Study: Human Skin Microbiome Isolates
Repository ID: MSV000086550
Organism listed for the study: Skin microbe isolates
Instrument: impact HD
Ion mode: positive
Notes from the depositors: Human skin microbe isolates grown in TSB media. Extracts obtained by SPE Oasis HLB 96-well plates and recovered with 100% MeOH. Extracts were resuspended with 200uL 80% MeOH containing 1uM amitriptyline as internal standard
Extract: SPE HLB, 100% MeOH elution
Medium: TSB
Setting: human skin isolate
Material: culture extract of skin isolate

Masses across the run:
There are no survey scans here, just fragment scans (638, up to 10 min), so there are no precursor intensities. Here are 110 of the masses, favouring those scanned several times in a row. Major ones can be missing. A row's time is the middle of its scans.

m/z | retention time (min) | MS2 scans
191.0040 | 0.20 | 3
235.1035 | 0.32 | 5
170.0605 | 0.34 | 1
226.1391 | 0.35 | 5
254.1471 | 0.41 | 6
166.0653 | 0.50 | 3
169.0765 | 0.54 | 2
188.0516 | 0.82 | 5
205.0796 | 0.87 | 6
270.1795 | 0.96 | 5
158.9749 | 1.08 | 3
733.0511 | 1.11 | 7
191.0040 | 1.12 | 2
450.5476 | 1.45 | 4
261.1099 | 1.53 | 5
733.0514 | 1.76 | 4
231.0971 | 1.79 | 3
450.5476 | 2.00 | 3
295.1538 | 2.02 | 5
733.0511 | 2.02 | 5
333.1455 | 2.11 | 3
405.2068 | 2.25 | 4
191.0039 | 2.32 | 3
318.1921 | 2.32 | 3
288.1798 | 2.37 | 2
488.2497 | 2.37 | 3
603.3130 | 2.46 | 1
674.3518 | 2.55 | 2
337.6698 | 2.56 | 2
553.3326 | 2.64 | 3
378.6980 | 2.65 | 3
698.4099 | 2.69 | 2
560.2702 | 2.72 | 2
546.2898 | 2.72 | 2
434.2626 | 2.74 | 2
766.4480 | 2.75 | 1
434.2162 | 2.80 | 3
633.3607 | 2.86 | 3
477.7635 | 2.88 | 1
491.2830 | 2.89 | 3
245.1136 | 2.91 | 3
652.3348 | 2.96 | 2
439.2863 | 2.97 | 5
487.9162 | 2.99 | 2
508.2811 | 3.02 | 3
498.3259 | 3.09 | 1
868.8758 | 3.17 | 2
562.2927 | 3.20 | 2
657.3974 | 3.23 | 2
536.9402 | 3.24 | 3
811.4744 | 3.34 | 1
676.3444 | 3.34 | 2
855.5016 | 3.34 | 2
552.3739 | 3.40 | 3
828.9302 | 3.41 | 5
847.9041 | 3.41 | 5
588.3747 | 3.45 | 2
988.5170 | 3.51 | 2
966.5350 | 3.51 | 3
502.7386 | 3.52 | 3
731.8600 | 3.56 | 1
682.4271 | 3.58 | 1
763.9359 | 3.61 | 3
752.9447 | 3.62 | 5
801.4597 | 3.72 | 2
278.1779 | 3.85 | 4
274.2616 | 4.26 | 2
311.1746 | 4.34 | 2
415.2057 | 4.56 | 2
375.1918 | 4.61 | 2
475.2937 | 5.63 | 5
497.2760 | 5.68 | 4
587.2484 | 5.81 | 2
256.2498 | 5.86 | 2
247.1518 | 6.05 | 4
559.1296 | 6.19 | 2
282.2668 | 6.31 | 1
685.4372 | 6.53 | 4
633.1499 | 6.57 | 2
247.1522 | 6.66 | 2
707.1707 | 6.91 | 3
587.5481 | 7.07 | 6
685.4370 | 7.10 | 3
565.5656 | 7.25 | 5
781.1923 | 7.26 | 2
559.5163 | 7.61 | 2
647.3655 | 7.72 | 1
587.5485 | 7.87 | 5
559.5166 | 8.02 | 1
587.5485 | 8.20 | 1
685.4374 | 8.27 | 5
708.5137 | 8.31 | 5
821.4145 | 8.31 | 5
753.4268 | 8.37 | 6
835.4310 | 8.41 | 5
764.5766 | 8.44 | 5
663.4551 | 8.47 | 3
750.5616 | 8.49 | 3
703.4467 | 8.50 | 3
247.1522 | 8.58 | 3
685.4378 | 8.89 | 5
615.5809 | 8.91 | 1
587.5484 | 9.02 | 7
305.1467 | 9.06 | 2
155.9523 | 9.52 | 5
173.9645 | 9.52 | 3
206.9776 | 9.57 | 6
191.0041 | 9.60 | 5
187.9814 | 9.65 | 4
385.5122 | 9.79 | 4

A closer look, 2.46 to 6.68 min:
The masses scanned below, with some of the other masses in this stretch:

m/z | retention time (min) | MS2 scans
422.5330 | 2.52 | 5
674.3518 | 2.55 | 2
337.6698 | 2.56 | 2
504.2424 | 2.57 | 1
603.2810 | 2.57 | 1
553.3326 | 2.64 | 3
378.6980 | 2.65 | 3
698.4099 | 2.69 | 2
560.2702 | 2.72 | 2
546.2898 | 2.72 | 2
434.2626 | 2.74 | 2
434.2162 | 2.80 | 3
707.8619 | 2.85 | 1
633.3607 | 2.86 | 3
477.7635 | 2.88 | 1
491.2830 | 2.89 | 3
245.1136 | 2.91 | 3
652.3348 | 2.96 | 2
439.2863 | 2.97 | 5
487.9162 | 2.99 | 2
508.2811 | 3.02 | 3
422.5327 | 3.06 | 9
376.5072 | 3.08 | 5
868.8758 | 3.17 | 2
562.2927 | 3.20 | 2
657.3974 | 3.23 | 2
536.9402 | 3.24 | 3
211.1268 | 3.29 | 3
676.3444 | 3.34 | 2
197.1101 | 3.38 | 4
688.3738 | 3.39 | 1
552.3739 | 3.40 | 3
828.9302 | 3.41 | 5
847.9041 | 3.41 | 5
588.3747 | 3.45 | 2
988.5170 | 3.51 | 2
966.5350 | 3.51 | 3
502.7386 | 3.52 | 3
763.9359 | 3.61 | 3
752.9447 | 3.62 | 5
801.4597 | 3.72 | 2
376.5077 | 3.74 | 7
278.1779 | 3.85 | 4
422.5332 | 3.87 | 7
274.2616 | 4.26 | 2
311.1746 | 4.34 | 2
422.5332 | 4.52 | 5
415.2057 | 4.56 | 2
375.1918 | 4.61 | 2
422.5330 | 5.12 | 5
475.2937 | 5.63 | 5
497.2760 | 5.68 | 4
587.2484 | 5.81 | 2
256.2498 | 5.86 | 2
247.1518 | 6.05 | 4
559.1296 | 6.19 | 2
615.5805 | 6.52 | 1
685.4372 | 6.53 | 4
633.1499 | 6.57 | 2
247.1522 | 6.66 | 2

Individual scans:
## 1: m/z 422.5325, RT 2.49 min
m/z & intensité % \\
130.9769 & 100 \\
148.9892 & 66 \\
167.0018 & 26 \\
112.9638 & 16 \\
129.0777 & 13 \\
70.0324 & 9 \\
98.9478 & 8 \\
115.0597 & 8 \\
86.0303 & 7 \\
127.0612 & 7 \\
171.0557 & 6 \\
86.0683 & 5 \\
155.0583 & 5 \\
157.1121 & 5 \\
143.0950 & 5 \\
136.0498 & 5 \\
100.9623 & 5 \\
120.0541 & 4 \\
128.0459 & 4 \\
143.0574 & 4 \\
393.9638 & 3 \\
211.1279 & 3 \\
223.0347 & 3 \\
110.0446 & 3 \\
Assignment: Likely inorganic or metal-containing ion.

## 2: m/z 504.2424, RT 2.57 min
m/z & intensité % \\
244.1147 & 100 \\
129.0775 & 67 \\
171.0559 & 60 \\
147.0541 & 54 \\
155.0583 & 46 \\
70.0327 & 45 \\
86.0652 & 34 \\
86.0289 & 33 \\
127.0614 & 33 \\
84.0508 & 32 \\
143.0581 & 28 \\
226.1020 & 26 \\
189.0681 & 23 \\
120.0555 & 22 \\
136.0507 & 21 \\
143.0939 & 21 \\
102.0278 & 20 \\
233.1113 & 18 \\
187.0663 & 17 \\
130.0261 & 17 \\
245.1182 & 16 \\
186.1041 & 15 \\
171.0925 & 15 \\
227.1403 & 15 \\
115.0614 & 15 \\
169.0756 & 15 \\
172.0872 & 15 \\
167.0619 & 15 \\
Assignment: No formula scored well. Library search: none.

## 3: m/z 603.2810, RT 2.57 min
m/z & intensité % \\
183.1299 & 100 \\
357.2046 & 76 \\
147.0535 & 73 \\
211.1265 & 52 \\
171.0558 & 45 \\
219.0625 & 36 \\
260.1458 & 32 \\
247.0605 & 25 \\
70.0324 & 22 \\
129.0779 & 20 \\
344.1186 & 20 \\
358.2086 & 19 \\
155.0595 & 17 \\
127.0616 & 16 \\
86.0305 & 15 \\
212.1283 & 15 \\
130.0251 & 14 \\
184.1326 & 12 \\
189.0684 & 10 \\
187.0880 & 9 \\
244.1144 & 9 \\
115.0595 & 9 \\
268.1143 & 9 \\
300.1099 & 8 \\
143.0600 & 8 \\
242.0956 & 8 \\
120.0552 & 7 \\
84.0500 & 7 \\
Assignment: No formula scored well. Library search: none.

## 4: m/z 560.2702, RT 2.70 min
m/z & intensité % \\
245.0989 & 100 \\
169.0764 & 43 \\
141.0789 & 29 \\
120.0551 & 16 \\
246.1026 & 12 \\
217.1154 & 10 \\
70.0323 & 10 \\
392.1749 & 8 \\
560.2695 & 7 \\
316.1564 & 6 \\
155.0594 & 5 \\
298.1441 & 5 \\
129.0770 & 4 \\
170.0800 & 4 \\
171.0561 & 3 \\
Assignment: No formula scored well. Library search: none.

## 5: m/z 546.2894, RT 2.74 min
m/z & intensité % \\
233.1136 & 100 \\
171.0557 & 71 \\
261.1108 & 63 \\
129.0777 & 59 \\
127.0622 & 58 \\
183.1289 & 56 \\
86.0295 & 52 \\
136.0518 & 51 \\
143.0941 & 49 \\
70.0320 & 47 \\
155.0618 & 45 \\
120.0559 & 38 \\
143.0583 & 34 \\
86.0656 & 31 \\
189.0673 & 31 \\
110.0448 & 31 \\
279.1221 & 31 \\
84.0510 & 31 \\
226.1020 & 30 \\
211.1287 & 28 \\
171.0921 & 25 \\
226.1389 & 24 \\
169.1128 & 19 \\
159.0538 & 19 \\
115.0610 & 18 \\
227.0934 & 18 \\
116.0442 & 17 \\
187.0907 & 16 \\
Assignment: No formula scored well. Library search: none.

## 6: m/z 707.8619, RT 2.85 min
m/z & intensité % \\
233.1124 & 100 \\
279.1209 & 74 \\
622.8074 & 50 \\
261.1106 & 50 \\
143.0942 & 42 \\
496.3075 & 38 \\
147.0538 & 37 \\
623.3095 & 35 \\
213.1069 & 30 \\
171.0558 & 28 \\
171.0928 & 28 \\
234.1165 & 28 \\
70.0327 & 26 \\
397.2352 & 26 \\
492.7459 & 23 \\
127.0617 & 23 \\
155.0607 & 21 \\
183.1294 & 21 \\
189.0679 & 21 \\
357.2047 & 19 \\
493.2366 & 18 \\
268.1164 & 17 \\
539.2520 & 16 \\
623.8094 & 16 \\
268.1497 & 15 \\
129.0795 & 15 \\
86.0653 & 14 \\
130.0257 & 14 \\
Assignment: No formula scored well. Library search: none.

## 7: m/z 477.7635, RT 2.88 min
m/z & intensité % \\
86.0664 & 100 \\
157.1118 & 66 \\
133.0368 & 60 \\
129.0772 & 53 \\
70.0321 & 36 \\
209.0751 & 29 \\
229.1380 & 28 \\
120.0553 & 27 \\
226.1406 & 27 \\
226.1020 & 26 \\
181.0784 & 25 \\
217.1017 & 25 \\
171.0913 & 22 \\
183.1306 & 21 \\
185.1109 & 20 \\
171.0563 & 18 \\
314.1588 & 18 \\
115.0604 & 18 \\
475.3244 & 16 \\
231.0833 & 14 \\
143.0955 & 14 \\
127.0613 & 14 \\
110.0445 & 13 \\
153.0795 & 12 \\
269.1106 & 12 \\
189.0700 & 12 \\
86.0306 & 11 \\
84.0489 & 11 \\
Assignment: No formula scored well. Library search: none.

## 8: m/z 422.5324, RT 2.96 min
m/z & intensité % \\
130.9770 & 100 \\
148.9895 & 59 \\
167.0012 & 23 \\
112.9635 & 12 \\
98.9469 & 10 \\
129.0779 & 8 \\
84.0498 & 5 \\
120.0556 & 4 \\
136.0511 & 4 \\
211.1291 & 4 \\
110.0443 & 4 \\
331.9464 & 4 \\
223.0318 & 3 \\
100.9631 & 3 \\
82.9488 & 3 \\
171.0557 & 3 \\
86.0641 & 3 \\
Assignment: Likely inorganic or metal-containing ion.

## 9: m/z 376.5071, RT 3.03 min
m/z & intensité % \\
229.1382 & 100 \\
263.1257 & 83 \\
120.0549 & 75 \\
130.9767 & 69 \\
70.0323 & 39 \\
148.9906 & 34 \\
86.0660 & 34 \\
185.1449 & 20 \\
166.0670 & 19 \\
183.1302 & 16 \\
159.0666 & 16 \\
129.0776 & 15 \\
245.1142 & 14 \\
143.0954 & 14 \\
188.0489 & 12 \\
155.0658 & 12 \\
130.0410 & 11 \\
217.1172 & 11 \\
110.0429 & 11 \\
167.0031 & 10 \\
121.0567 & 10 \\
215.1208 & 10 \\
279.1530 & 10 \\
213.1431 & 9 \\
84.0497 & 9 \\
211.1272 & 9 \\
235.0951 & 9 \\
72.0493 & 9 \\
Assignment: Likely inorganic or metal-containing ion. This scan alone may not settle the call.

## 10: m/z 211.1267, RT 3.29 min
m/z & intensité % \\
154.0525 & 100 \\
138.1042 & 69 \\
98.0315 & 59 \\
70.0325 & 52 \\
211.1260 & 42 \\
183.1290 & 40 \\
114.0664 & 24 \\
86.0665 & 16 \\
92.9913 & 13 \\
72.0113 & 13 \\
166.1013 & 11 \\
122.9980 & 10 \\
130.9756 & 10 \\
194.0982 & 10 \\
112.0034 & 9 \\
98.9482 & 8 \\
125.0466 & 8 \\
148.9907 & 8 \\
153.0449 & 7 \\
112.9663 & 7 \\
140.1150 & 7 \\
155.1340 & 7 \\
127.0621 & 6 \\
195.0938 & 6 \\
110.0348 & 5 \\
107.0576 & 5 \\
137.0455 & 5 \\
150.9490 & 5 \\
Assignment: No formula scored well. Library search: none.

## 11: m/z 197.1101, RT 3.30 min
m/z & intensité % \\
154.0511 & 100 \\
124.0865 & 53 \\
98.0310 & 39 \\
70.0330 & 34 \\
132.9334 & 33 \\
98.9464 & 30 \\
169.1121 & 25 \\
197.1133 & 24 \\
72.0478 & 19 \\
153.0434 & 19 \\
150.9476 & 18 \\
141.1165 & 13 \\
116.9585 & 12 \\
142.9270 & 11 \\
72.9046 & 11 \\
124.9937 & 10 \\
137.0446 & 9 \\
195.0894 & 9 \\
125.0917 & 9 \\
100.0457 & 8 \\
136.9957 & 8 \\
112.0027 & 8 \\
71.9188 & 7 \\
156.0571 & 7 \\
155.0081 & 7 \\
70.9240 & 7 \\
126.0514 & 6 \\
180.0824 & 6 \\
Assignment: No formula scored well. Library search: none.

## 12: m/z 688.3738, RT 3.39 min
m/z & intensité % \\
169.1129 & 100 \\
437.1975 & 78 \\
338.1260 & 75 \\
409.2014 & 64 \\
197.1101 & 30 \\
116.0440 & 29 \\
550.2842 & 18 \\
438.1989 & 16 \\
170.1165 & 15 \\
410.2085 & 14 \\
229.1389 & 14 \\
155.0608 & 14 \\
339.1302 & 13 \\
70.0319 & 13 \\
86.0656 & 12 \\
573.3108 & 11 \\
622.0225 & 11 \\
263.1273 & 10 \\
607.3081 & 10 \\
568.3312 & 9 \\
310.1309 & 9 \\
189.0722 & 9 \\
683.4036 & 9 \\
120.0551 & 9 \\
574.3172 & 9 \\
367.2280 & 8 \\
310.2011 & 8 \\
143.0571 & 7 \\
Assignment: No formula scored well. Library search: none.

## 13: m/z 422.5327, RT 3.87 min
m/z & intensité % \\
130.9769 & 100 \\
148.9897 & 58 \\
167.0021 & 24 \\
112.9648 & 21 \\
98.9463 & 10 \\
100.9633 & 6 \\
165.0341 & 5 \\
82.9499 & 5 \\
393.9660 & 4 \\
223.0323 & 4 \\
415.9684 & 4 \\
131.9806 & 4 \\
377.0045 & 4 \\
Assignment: Likely inorganic or metal-containing ion.

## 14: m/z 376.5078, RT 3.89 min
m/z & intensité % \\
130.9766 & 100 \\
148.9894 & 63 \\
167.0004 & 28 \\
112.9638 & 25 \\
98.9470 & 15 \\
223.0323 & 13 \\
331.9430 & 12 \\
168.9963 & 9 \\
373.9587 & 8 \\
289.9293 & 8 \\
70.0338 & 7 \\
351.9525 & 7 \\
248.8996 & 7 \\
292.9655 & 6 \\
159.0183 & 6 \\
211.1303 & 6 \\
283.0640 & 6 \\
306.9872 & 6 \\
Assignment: Likely inorganic or metal-containing ion.

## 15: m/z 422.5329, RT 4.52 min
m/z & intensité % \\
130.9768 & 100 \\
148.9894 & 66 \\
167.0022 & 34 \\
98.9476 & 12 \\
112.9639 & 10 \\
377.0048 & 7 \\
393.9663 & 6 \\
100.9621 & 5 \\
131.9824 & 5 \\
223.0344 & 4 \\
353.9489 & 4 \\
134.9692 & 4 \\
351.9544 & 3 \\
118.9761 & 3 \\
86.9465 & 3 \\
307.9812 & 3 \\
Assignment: Likely inorganic or metal-containing ion.

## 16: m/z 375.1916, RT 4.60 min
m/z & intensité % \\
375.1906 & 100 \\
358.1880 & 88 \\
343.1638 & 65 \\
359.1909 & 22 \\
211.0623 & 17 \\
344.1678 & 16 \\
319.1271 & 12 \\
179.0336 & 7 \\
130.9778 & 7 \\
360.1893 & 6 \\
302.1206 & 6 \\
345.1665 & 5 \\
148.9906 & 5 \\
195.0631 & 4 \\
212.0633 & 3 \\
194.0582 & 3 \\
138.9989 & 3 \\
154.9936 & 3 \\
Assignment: Mass differences fit CH4O to 343.1638, C4H8 to 319.1271. Ion formula probably C20H27N2O5+. Another ion of the same compound would help confirm this.

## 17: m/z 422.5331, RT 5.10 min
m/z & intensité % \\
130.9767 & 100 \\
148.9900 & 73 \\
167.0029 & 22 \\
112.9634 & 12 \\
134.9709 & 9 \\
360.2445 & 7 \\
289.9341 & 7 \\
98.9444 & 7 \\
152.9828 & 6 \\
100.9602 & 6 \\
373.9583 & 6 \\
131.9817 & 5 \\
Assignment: Likely inorganic or metal-containing ion.

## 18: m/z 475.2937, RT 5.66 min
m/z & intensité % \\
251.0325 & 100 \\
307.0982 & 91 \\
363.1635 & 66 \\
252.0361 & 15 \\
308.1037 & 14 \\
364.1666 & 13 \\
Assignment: Ion formula probably C26H35N8O+. Another ion of the same compound would help confirm this. Some main peaks are unassigned, so the spectrum may be mixed.

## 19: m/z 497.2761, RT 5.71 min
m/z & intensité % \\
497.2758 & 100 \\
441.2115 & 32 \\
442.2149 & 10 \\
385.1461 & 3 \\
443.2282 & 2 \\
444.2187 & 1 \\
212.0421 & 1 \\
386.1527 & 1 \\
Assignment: Mass differences fit C4H8 to 441.2115. Ion formula probably C26H34N8NaO+. This scan alone may not settle the call.

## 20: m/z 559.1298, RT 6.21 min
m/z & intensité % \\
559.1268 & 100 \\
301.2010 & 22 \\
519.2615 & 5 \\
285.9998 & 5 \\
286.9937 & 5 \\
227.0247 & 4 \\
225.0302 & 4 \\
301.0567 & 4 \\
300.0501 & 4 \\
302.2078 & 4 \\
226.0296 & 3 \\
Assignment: Ion formula probably C26H25ClN6NaO3S+. This scan alone may not settle the call.

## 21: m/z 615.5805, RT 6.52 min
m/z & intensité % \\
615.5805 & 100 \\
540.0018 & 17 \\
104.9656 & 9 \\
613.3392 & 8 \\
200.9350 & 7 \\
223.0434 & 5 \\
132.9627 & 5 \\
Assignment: Likely inorganic or metal-containing ion. This scan alone may not settle the call.

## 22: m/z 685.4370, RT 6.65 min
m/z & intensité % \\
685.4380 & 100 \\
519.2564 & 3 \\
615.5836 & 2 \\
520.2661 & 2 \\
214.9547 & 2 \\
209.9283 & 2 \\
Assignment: Ion formula probably C42H63NaO4P+. This scan alone may not settle the call.

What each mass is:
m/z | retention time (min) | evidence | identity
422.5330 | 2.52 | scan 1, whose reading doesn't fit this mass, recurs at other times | unlabelled (perhaps background, or a peak's tail)
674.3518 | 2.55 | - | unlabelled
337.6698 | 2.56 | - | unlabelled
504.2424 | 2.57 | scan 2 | unlabelled
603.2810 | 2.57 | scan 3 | unlabelled
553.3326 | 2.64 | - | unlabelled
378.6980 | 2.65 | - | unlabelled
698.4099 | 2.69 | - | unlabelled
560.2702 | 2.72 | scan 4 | unlabelled
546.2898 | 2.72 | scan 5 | unlabelled
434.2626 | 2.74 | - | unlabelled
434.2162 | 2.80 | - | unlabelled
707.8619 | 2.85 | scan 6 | unlabelled
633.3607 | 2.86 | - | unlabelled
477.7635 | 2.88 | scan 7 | unlabelled
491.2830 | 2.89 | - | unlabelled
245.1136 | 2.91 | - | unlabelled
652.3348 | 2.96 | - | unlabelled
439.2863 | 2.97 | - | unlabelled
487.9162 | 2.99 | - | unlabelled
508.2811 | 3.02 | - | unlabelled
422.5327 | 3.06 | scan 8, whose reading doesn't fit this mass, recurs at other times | unlabelled (perhaps background, or a peak's tail)
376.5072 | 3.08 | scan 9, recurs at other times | probably an inorganic or metal-containing ion (perhaps background, or a peak's tail)
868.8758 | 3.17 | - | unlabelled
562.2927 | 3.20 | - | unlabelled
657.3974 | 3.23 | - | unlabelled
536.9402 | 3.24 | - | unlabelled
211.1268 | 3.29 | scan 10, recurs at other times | unlabelled (perhaps background, or a peak's tail)
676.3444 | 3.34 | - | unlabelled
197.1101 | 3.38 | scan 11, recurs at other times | unlabelled (perhaps background, or a peak's tail)
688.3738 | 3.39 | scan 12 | unlabelled
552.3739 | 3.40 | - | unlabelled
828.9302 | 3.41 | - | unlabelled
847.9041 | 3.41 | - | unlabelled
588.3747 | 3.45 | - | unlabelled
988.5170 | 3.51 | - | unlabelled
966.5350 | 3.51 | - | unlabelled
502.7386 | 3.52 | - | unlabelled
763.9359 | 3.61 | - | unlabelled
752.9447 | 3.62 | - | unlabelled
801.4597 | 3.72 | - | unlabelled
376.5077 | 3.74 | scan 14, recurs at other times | probably an inorganic or metal-containing ion (perhaps background, or a peak's tail)
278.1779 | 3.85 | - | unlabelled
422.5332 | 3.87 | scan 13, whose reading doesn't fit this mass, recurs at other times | unlabelled (perhaps background, or a peak's tail)
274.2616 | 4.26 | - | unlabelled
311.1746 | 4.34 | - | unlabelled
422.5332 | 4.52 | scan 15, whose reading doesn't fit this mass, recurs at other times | unlabelled (perhaps background, or a peak's tail)
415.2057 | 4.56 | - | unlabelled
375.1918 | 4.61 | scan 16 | tentatively C20H27N2O5+
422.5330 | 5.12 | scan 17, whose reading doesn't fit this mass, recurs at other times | unlabelled (perhaps background, or a peak's tail)
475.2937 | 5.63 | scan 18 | tentatively C26H35N8O+ (the spectrum may be mixed)
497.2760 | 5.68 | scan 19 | tentatively C26H34N8NaO+
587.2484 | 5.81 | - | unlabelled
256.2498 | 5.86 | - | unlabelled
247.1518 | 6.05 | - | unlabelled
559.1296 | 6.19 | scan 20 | tentatively C26H25ClN6NaO3S+
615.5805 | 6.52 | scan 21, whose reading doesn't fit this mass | unlabelled
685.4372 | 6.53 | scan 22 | tentatively C42H63NaO4P+
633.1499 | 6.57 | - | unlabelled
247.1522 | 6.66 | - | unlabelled